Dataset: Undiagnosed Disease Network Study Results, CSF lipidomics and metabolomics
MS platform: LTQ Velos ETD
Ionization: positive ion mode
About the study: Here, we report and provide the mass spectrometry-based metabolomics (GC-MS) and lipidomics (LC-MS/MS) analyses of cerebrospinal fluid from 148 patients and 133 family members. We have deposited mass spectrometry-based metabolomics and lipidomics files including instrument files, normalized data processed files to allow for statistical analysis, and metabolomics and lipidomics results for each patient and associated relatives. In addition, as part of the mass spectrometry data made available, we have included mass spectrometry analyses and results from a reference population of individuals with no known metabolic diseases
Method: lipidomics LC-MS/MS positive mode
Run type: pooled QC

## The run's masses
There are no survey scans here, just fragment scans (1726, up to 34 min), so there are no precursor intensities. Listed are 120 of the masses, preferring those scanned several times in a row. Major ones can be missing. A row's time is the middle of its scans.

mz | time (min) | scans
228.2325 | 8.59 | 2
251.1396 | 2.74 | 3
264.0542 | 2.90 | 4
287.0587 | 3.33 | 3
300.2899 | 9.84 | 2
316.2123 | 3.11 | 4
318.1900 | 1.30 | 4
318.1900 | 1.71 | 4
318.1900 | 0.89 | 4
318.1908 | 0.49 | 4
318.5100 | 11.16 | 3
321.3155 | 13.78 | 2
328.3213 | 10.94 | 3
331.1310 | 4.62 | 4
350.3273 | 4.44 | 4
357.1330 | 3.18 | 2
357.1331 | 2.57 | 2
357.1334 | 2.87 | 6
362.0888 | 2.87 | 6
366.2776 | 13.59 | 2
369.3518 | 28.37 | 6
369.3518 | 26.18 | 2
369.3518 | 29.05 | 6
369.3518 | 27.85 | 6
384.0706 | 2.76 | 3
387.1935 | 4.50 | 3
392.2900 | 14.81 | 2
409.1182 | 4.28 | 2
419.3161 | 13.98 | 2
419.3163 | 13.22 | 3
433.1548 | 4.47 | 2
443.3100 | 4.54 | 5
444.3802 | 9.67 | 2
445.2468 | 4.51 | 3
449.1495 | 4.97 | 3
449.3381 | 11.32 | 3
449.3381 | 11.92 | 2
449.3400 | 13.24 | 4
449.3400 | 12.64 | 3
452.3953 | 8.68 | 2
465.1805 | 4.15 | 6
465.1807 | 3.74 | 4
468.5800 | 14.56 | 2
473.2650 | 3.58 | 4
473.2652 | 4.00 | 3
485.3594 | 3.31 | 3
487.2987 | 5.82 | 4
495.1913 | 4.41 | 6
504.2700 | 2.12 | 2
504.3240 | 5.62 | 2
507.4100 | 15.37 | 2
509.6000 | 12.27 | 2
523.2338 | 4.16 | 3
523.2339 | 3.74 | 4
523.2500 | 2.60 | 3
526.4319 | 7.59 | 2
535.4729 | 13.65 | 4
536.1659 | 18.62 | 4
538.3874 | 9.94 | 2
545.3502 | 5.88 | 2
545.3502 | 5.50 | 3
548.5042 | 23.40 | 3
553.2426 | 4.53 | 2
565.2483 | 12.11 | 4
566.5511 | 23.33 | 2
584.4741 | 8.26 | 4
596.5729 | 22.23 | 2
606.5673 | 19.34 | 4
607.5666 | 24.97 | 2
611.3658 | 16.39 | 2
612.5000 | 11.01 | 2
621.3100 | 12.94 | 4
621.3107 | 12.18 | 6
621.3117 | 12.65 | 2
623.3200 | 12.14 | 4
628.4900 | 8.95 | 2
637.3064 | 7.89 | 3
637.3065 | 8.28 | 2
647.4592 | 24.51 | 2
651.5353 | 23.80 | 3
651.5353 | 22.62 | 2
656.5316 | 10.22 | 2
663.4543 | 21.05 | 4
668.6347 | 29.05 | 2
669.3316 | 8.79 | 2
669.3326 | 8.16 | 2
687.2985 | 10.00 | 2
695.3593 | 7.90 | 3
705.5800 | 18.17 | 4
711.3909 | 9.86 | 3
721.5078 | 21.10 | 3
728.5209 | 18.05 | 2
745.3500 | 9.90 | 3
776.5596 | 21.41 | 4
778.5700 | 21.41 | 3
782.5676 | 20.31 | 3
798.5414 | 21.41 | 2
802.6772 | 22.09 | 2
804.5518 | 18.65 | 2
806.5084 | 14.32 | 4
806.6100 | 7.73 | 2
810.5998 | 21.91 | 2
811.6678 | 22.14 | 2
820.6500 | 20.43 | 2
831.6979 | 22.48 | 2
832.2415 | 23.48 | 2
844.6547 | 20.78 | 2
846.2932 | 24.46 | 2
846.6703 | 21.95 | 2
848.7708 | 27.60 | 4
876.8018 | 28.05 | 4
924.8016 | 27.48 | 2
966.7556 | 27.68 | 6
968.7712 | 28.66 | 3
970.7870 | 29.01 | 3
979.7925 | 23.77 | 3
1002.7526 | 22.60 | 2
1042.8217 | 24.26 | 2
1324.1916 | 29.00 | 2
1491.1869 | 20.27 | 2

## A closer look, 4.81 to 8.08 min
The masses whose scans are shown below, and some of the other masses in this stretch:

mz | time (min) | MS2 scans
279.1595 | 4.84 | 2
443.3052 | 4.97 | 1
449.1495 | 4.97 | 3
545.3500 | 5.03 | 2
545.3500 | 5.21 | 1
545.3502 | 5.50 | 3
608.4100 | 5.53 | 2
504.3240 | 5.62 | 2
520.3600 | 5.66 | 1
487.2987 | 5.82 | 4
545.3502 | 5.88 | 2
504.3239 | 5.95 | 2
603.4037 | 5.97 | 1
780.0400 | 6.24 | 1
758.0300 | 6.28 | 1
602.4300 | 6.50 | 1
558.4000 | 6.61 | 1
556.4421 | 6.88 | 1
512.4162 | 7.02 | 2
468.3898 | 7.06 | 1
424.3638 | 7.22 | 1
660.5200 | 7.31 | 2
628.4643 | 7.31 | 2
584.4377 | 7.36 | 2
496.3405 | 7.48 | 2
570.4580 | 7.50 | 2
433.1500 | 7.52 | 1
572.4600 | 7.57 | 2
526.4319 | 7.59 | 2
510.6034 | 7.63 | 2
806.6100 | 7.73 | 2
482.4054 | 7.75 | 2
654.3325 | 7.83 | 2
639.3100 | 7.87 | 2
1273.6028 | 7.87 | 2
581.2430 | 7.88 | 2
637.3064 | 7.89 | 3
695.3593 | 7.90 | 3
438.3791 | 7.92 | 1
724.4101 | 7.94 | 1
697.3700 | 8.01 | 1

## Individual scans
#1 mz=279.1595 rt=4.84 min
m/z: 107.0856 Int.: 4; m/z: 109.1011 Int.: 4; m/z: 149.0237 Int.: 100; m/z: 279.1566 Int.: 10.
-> Tentatively Dibutyl phthalate, CCCCOC(=O)c1ccccc1C(=O)OCCCC or a related isomer (C16H22O4, [M+H]+).
Annotated peaks: 279.1566 = C16H23O4+ (precursor) | 149.0237 = C8H5O3+

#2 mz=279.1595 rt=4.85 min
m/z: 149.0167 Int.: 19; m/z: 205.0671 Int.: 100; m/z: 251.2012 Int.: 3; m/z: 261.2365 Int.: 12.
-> Composition C16H23O4+; not identified further. This scan alone may not settle the call. Much of the strong signal is not assigned to this ion.

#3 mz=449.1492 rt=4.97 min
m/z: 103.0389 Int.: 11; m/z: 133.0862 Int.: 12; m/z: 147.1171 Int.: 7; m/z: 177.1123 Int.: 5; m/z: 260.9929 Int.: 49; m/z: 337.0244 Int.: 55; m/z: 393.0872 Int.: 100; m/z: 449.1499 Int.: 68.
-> Formula candidates: C20H25N4O6S+, score 0.80. Top candidate: [M+H]+ of C20H24N4O6S. Under C20H25N4O6S+: assigned product ions: 393.0872 C16H17N4O6S+, 337.0244 C12H9N4O6S+, 260.9929 C6H5N4O6S+, 177.1123 C8H17O4+, 147.1171 C11H15+, 133.0862 C6H13O3+, 103.0389 C4H7O3+. Losses from the precursor: C4H8 to 393.0872.

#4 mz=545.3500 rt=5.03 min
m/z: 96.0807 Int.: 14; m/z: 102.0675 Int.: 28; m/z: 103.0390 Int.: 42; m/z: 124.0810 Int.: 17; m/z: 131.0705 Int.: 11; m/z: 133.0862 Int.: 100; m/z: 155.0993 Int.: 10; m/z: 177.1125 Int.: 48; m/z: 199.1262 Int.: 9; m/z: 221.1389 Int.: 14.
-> Low-mass fragments fit 133.0862 C6H13O3+, 131.0705 C6H11O3+, 103.0390 C4H7O3+, 96.0807 C6H10N+. Possible markers: 133.0862 (polyethylene glycol unit).

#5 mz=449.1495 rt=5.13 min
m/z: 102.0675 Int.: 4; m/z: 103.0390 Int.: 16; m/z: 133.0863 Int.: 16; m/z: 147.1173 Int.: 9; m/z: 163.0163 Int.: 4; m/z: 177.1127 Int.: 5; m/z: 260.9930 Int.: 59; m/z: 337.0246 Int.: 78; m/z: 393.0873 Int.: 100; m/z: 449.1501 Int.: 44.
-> Formula candidates: C20H25N4O6S+, score 0.75. Top candidate: [M+H]+ of C20H24N4O6S. Under C20H25N4O6S+: assigned ions: 393.0873 C16H17N4O6S+, 337.0246 C12H9N4O6S+, 260.9930 C6H5N4O6S+, 177.1127 C8H17O4+, 147.1173 C11H15+, 133.0863 C6H13O3+, 103.0390 C4H7O3+. Losses from the precursor: C4H8 to 393.0873.

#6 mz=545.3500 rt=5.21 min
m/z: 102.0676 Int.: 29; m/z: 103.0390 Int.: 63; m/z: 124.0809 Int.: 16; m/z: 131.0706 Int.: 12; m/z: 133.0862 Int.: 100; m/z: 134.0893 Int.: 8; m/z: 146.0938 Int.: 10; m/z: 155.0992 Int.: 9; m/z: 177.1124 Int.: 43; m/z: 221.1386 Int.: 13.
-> Low-mass fragments fit 133.0862 C6H13O3+, 131.0706 C6H11O3+, 103.0390 C4H7O3+. Possible markers: 133.0862 (polyethylene glycol unit).

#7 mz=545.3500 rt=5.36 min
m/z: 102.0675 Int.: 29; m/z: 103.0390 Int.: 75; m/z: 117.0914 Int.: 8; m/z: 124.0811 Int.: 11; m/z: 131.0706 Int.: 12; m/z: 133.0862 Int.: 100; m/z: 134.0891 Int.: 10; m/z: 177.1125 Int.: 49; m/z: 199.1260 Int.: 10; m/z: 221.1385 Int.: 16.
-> Low-mass fragments fit 133.0862 C6H13O3+, 131.0706 C6H11O3+, 117.0914 C6H13O2+, 103.0390 C4H7O3+. Possible markers: 133.0862 (polyethylene glycol unit).

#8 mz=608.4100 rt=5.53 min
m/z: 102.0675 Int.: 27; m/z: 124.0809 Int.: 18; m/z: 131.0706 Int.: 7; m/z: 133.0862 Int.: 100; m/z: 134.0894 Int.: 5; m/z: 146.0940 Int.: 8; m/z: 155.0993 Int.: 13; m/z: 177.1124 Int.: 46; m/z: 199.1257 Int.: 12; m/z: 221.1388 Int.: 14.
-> Low-mass fragments fit 133.0862 C6H13O3+, 131.0706 C6H11O3+. Possible markers: 133.0862 (polyethylene glycol unit).

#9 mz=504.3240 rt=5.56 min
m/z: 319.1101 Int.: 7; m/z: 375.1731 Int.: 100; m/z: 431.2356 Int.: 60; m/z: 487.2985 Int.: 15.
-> Ion formula probably C29H47NO4P+.
Annotated peaks: 487.2985 = C29H44O4P+ loss of NH3 | 431.2356 = C25H36O4P+ loss of C4H11N | 375.1731 = C21H28O4P+ | 319.1101 = C17H20O4P+
Ranked candidates for C29H43O4P [M+NH4]+: CC(C)(C)c1cc2c(c(C(C)(C)C)c1)OP(=O)(O)Oc1c(cc(C(C)(C)C)cc1C(C)(C)C)C2, p=0.47 | none of these, p=0.53

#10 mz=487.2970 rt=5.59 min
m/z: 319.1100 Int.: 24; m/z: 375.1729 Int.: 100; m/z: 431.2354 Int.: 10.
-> Tentatively CC(C)(C)c1cc2c(c(C(C)(C)C)c1)OP(=O)(O)Oc1c(cc(C(C)(C)C)cc1C(C)(C)C)C2 (C29H43O4P, [M+H]+).
Annotated peaks: 431.2354 = C25H36O4P+ loss of C4H8 | 375.1729 = C21H28O4P+ | 319.1100 = C17H20O4P+
Ranked candidates for C29H43O4P [M+H]+: CC(C)(C)c1cc2c(c(C(C)(C)C)c1)OP(=O)(O)Oc1c(cc(C(C)(C)C)cc1C(C)(C)C)C2, p=0.54 | CC(C)(C)c1ccc2c(C(C)(C)C)c1Cc1c(C(C)(C)C)ccc(c1C(C)(C)C)OP(=O)(O)O2, p=0.04 | COP1(=O)Oc2c(cc(C(C)(C)C)cc2C(C)(C)C)-c2cc(C(C)(C)C)cc(C(C)(C)C)c2O1, p=0.04 | CC(C)(C)c1cc2c(c(C(C)(C)C)c1)Cc1c(cc(C(C)(C)C)cc1C(C)(C)C)OP(=O)(O)O2, p=0.04 | none of these, p=0.34

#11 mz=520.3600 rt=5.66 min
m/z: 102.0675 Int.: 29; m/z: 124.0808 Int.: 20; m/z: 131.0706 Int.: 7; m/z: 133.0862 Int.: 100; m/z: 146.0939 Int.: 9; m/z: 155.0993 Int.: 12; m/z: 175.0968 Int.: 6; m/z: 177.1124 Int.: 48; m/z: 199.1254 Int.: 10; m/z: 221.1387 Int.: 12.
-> Low-mass fragments fit 133.0862 C6H13O3+, 131.0706 C6H11O3+. Possible markers: 133.0862 (polyethylene glycol unit).

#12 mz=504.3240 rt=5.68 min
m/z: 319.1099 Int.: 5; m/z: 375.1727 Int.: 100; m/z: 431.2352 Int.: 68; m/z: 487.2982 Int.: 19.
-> Ion formula probably C29H47NO4P+.
Annotated peaks: 487.2982 = C29H44O4P+ loss of NH3 | 431.2352 = C25H36O4P+ loss of C4H11N | 375.1727 = C21H28O4P+ | 319.1099 = C17H20O4P+
Ranked candidates for C29H43O4P [M+NH4]+: CC(C)(C)c1cc2c(c(C(C)(C)C)c1)OP(=O)(O)Oc1c(cc(C(C)(C)C)cc1C(C)(C)C)C2, p=0.47 | none of these, p=0.53

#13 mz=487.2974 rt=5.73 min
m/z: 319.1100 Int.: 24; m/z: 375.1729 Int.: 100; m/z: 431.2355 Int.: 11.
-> Tentatively CC(C)(C)c1cc2c(c(C(C)(C)C)c1)OP(=O)(O)Oc1c(cc(C(C)(C)C)cc1C(C)(C)C)C2 (C29H43O4P, [M+H]+). Class: Organic phosphoric acids and derivatives.
Annotated peaks: 431.2355 = C25H36O4P+ loss of C4H8 | 375.1729 = C21H28O4P+ | 319.1100 = C17H20O4P+
Ranked candidates for C29H43O4P [M+H]+: CC(C)(C)c1cc2c(c(C(C)(C)C)c1)OP(=O)(O)Oc1c(cc(C(C)(C)C)cc1C(C)(C)C)C2, p=0.54 | CC(C)(C)c1ccc2c(C(C)(C)C)c1Cc1c(C(C)(C)C)ccc(c1C(C)(C)C)OP(=O)(O)O2, p=0.04 | COP1(=O)Oc2c(cc(C(C)(C)C)cc2C(C)(C)C)-c2cc(C(C)(C)C)cc(C(C)(C)C)c2O1, p=0.04 | CC(C)(C)c1cc2c(c(C(C)(C)C)c1)Cc1c(cc(C(C)(C)C)cc1C(C)(C)C)OP(=O)(O)O2, p=0.04 | none of these, p=0.34

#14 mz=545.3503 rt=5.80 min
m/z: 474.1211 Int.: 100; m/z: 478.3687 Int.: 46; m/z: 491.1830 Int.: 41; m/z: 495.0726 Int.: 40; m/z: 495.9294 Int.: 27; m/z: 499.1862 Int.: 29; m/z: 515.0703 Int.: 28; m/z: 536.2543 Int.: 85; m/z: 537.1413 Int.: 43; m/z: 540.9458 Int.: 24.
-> Ion formula probably C31H50N2O4P+. Another ion of the same compound would help confirm this. Much of the strong signal is not assigned to this ion.

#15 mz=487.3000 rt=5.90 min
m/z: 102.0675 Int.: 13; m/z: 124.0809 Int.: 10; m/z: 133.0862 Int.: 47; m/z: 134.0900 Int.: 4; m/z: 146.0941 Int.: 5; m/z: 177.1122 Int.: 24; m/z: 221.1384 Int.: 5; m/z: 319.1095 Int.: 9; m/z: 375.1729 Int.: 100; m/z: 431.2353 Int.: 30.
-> Ion formula probably C29H44O4P+.
Annotated peaks: 431.2353 = C25H36O4P+ loss of C4H8 | 375.1729 = C21H28O4P+ | 319.1095 = C17H20O4P+
Ranked candidates for C29H43O4P [M+H]+: CC(C)(C)c1cc2c(c(C(C)(C)C)c1)OP(=O)(O)Oc1c(cc(C(C)(C)C)cc1C(C)(C)C)C2, p=0.51 | none of these, p=0.49

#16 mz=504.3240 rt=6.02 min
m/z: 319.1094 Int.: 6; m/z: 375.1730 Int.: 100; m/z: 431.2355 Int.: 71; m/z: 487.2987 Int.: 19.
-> Ion formula probably C29H47NO4P+.
Annotated peaks: 487.2987 = C29H44O4P+ loss of NH3 | 431.2355 = C25H36O4P+ loss of C4H11N | 375.1730 = C21H28O4P+ | 319.1094 = C17H20O4P+
Ranked candidates for C29H43O4P [M+NH4]+: CC(C)(C)c1cc2c(c(C(C)(C)C)c1)OP(=O)(O)Oc1c(cc(C(C)(C)C)cc1C(C)(C)C)C2, p=0.47 | none of these, p=0.53

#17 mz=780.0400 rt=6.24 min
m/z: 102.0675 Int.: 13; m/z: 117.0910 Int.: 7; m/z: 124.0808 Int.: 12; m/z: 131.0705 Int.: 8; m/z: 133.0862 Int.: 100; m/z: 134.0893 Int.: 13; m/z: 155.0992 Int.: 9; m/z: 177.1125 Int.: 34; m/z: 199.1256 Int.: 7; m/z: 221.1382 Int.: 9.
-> Low-mass fragments fit 133.0862 C6H13O3+, 131.0705 C6H11O3+, 117.0910 C6H13O2+. Possible markers: 133.0862 (polyethylene glycol unit).

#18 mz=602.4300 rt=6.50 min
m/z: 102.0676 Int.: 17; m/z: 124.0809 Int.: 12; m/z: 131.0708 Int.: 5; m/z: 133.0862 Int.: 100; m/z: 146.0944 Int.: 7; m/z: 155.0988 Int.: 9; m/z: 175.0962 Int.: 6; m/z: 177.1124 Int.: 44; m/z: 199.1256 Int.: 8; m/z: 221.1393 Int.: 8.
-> Low-mass fragments fit 133.0862 C6H13O3+, 131.0708 C6H11O3+. Possible markers: 133.0862 (polyethylene glycol unit).

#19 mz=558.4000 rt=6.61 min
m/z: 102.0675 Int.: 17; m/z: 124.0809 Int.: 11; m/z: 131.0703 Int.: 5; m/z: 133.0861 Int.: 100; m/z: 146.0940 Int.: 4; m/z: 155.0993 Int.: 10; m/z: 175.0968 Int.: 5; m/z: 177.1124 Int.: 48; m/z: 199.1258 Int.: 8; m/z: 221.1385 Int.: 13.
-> Formula candidates: C30H56NO8+, score 0.50. Under C30H56NO8+: peaks explained: 175.0968 C8H15O4+, 131.0703 C6H11O3+.

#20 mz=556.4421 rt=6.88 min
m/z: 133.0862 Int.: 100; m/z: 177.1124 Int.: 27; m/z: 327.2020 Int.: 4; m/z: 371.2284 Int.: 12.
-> Tentatively Octaethylene glycol monododecyl ether, CCCCCCCCCCCCOCCOCCOCCOCCOCCOCCOCCOCCO or a related isomer (C28H58O9, [M+NH4]+).
Annotated peaks: 371.2284 = C16H35O9+ | 327.2020 = C14H31O8+ | 177.1124 = C8H17O4+ | 133.0862 = C6H13O3+

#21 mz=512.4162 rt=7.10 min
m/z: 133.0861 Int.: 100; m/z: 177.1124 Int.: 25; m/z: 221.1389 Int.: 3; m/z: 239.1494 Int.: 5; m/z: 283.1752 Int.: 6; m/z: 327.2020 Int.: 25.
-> C26H58NO8+; most likely C26H54O8 as [M+NH4]+. No structure assigned.
Annotated peaks: 327.2020 = C14H31O8+ | 283.1752 = C12H27O7+ | 239.1494 = C10H23O6+ | 177.1124 = C8H17O4+ | 133.0861 = C6H13O3+
Ranked candidates for C26H54O8 [M+NH4]+: Dodecylheptaglycol, CCCCCCCCCCCCOCCOCCOCCOCCOCCOCCOCCO, p=0.38 | CCCCCCCCCCC(C)OCCOCCOCCOCCOCCOCCOCCO (in silico), p=0.04 | CCCCCCCC(CCCC)OCCOCCOCCOCCOCCOCCOCCO, p=0.04 | none of these, p=0.54

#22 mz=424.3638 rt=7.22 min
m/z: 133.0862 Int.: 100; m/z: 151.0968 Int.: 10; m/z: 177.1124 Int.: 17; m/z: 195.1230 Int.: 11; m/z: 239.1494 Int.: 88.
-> Likely Laureth-5, CCCCCCCCCCCCOCCOCCOCCOCCOCCO or a close isomer (C22H46O6, [M+NH4]+). Class: Organooxygen compounds.
Annotated peaks: 239.1494 = C10H23O6+ | 195.1230 = C8H19O5+ | 151.0968 = C6H15O4+
Ranked candidates for C22H46O6 [M+NH4]+: Laureth-5, CCCCCCCCCCCCOCCOCCOCCOCCOCCO, p=0.44 | CCCCCCCCCCC(C)OCCOCCOCCOCCOCCO, p=0.17 | CCCCCCCCCC(CC)OCCOCCOCCOCCOCCO, p=0.04 | CCCCCCCC(CCCC)OCCOCCOCCOCCOCCO, p=0.03 | none of these, p=0.32

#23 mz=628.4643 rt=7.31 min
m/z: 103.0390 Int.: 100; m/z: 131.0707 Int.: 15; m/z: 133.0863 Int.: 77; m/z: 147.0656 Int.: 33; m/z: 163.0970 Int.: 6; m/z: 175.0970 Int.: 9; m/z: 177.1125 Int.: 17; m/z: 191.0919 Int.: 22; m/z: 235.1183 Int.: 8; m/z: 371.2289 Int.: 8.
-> C31H66NO11+; most likely C31H62O11 as [M+NH4]+. No structure assigned.
Annotated peaks: 371.2289 = C16H35O9+ | 235.1183 = C10H19O6+ | 191.0919 = C8H15O5+ | 177.1125 = C8H17O4+ | 175.0970 = C8H15O4+ | 163.0970 = C7H15O4+ | 147.0656 = C6H11O4+ | 133.0863 = C6H13O3+ | 131.0707 = C6H11O3+ | 103.0390 = C4H7O3+
Ranked candidates for C31H62O11 [M+NH4]+: CCCCCCCCCCCCCOCCOCCOCCOCCOCCOCCOCCOCCOCC(=O)O, p=0.19 | none of these, p=0.81

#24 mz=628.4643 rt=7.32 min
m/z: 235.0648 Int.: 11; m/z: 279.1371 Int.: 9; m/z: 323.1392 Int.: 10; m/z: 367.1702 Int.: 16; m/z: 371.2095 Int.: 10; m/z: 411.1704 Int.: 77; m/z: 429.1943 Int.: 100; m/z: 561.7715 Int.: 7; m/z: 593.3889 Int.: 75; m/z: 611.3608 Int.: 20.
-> Composition C31H66NO11+; not identified further. This scan alone may not settle the call. Much of the strong signal is not assigned to this ion.

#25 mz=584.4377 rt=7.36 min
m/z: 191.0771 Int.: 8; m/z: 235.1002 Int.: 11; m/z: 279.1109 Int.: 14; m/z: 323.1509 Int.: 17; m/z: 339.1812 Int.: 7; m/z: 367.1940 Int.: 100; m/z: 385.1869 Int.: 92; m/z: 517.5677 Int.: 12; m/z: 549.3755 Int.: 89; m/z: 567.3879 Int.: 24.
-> Composition C29H62NO10+; not identified further. This scan alone may not settle the call. Much of the strong signal is not assigned to this ion.

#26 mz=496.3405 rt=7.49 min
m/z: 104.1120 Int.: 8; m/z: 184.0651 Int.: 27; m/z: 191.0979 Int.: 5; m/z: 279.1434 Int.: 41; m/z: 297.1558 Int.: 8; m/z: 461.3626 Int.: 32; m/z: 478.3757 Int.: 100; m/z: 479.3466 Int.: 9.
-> Ion formula probably C24H51NO7P+. Much of the strong signal is not assigned to this ion.

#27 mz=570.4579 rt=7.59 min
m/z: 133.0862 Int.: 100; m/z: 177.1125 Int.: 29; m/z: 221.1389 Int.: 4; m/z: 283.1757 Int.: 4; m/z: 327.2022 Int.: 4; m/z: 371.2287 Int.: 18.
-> C29H64NO9+; most likely C29H60O9 as [M+NH4]+. No structure assigned. Class: Organooxygen compounds.
Annotated peaks: 371.2287 = C16H35O9+ | 327.2022 = C14H31O8+ | 177.1125 = C8H17O4+ | 133.0862 = C6H13O3+
Ranked candidates for C29H60O9 [M+NH4]+: CCCCCCCCCCCC(C)OCCOCCOCCOCCOCCOCCOCCOCCO, p=0.27 | CCCCCCCCCCCCCOCCOCCOCCOCCOCCOCCOCCOCCO, p=0.18 | none of these, p=0.55

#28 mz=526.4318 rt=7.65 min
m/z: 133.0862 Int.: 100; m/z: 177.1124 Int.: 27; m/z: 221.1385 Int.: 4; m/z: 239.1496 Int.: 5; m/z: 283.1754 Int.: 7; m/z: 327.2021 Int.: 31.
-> C27H60NO8+; most likely C27H56O8 as [M+NH4]+. No structure assigned. Class: Organooxygen compounds.
Annotated peaks: 327.2021 = C14H31O8+ | 283.1754 = C12H27O7+ | 239.1496 = C10H23O6+
Ranked candidates for C27H56O8 [M+NH4]+: CCCCCCCCCCCCCOCCOCCOCCOCCOCCOCCOCCO, p=0.17 | CCCCCCCCCCCC(C)OCCOCCOCCOCCOCCOCCOCCO (in silico), p=0.09 | none of these, p=0.74

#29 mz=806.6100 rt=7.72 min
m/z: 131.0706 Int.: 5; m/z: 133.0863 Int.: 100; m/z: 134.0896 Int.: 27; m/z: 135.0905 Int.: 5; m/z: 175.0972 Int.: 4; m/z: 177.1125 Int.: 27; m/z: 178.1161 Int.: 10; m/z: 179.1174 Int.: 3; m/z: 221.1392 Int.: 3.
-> Low-mass fragments fit 133.0863 C6H13O3+, 131.0706 C6H11O3+. Possible markers: 133.0863 (polyethylene glycol unit).

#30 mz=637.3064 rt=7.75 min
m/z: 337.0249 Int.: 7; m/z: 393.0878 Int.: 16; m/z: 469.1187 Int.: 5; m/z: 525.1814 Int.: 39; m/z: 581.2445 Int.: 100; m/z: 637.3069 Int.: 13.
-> Formula candidates: C29H49O15+, score 0.80. Top candidate: [M+H]+ of C29H48O15. Under C29H49O15+: fragments: 581.2445 C25H41O15+, 525.1814 C21H33O15+, 469.1187 C17H25O15+, 393.0878 C11H21O15+. Losses from the precursor: C4H8 to 581.2445.

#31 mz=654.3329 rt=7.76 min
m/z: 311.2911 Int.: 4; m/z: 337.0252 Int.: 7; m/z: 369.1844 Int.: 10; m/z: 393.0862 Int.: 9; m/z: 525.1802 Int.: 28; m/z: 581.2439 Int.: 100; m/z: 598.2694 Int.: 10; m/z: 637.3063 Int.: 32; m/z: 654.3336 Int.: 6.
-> Ion formula probably C33H54NO8P2+.
Annotated peaks: 654.3336 = C33H54NO8P2+ (precursor) | 637.3063 = C33H51O8P2+ loss of NH3 | 598.2694 = C29H46NO8P2+ loss of C4H8 | 581.2439 = C29H43O8P2+ loss of C4H11N | 525.1802 = C25H35O8P2+ | 393.0862 = C15H23O8P2+ | 369.1844 = C19H30O5P+ | 337.0252 = C11H15O8P2+
Ranked candidates for C33H50O8P2 [M+NH4]+: CC(C)(C)c1ccc(OP2(=O)OCC3(CO2)COP(=O)(Oc2ccc(C(C)(C)C)cc2C(C)(C)C)OC3)c(C(C)(C)C)c1, p=0.33 | none of these, p=0.67

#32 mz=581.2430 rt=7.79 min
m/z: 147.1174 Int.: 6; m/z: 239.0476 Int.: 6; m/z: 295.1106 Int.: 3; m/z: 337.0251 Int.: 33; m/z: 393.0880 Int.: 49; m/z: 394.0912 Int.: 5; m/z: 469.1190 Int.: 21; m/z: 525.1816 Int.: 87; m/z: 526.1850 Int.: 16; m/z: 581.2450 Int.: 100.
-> Formula candidates: C30H37N4O6S+, score 0.10. Losses from the precursor: C4H8 to 525.1816. Low-mass fragments fit 147.1174 C11H15+.

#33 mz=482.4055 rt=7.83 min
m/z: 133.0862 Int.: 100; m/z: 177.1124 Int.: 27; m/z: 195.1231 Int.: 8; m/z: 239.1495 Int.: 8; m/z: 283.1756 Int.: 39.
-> C25H56NO7+; most likely C25H52O7 as [M+NH4]+. No structure assigned.
Annotated peaks: 283.1756 = C12H27O7+ | 239.1495 = C10H23O6+ | 195.1231 = C8H19O5+
Ranked candidates for C25H52O7 [M+NH4]+: CCCCCCCCCCCCCOCCOCCOCCOCCOCCOCCO, p=0.24 | CCCCCCCCCCCC(C)OCCOCCOCCOCCOCCOCCO (in silico), p=0.08 | none of these, p=0.68

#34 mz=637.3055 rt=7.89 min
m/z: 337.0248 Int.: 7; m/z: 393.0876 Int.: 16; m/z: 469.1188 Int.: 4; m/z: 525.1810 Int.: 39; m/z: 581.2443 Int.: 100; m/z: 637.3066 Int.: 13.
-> Ion formula probably C33H51O8P2+. Another ion of the same compound would help confirm this.
Annotated peaks: 637.3066 = C33H51O8P2+ (precursor) | 581.2443 = C29H43O8P2+ loss of C4H8 | 525.1810 = C25H35O8P2+ | 469.1188 = C21H27O8P2+ | 393.0876 = C15H23O8P2+ | 337.0248 = C11H15O8P2+

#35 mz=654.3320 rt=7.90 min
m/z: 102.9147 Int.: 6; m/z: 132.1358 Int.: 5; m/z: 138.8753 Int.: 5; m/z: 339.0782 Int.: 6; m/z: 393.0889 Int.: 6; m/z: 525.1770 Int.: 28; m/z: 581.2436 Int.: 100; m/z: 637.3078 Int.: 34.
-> Ion formula probably C33H54NO8P2+.
Annotated peaks: 637.3078 = C33H51O8P2+ loss of NH3 | 581.2436 = C29H43O8P2+ loss of C4H11N | 339.0782 = C19H16O4P+
Ranked candidates for C33H50O8P2 [M+NH4]+: CC(C)(C)c1ccc(OP2(=O)OCC3(CO2)COP(=O)(Oc2ccc(C(C)(C)C)cc2C(C)(C)C)OC3)c(C(C)(C)C)c1, p=0.33 | none of these, p=0.67

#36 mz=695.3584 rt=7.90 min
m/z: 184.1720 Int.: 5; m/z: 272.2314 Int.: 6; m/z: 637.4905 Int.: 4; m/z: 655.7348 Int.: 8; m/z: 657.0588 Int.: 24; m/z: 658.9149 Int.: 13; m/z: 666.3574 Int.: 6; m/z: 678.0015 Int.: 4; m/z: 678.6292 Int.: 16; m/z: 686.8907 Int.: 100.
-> Ion formula probably C35H57N2O8P2+. Another ion of the same compound would help confirm this. Much of the strong signal is not assigned to this ion.

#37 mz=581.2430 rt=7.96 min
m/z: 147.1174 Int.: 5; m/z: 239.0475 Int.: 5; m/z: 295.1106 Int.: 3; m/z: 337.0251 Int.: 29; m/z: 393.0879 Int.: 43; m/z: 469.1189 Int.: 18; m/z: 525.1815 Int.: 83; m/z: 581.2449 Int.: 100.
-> Formula candidates: C29H43O8P2+, score 0.24. Losses from the precursor: C4H8 to 525.1815. Low-mass fragments fit 147.1174 C11H15+.

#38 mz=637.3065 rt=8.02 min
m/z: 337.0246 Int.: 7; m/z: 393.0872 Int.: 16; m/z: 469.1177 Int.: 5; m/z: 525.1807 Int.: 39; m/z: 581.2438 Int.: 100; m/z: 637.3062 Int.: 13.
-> Ion formula probably C33H51O8P2+. Another ion of the same compound would help confirm this.
Annotated peaks: 637.3062 = C33H51O8P2+ (precursor) | 581.2438 = C29H43O8P2+ loss of C4H8 | 525.1807 = C25H35O8P2+ | 469.1177 = C21H27O8P2+ | 393.0872 = C15H23O8P2+ | 337.0246 = C11H15O8P2+

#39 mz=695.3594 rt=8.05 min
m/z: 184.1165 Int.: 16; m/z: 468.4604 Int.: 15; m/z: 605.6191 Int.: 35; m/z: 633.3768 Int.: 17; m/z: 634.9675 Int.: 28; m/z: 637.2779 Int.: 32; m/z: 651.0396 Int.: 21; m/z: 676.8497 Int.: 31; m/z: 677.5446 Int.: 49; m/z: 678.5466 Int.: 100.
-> Ion formula probably C35H57N2O8P2+. Another ion of the same compound would help confirm this.

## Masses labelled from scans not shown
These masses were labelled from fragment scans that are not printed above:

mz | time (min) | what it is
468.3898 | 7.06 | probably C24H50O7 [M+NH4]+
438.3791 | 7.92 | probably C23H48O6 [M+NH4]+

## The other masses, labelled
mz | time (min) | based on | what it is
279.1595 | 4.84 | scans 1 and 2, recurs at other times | tentatively Dibutyl phthalate or an isomer, C16H22O4 [M+H]+, usually a lab contaminant (perhaps background, or a peak's tail)
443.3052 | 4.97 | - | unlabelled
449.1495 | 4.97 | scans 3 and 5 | unlabelled
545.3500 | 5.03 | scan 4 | unlabelled
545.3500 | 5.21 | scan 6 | unlabelled
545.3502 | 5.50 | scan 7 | unlabelled
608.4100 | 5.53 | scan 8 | unlabelled
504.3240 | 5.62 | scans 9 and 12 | tentatively C29H47NO4P+
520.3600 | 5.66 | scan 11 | unlabelled
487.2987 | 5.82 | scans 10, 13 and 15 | tentatively CC(C)(C)c1cc2c(c(C(C)(C)C)c1)OP(=O)(O)Oc1c(cc(C(C)(C)C)cc1C(C)(C)C)C2, C29H43O4P [M+H]+, usually a lab contaminant
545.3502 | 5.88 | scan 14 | tentatively C31H50N2O4P+ (the spectrum may be mixed)
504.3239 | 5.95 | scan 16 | tentatively C29H47NO4P+
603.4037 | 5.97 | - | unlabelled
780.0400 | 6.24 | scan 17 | unlabelled
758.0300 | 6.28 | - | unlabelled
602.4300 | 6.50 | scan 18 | unlabelled
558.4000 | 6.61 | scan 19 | unlabelled
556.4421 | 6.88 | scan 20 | tentatively Octaethylene glycol monododecyl ether or an isomer, C28H58O9 [M+NH4]+, usually a lab contaminant
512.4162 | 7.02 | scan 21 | probably C26H54O8 [M+NH4]+
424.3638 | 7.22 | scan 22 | likely Laureth-5 or an isomer, C22H46O6 [M+NH4]+, usually a lab contaminant
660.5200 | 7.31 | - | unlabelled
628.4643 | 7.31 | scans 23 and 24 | probably C31H62O11 [M+NH4]+
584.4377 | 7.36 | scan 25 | probably C29H62NO10+ (the spectrum may be mixed)
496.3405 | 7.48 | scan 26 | tentatively C24H51NO7P+ (the spectrum may be mixed)
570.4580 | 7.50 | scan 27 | probably C29H60O9 [M+NH4]+
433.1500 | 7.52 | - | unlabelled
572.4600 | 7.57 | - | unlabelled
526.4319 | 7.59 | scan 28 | probably C27H56O8 [M+NH4]+
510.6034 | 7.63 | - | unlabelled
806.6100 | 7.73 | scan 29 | unlabelled
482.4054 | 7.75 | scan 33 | probably C25H52O7 [M+NH4]+
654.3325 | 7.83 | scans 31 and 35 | tentatively C33H54NO8P2+
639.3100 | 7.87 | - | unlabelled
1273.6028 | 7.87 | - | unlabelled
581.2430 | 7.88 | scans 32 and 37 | unlabelled
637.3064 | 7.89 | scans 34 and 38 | tentatively C33H51O8P2+
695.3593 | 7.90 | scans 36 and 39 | tentatively C35H57N2O8P2+ (the spectrum may be mixed)
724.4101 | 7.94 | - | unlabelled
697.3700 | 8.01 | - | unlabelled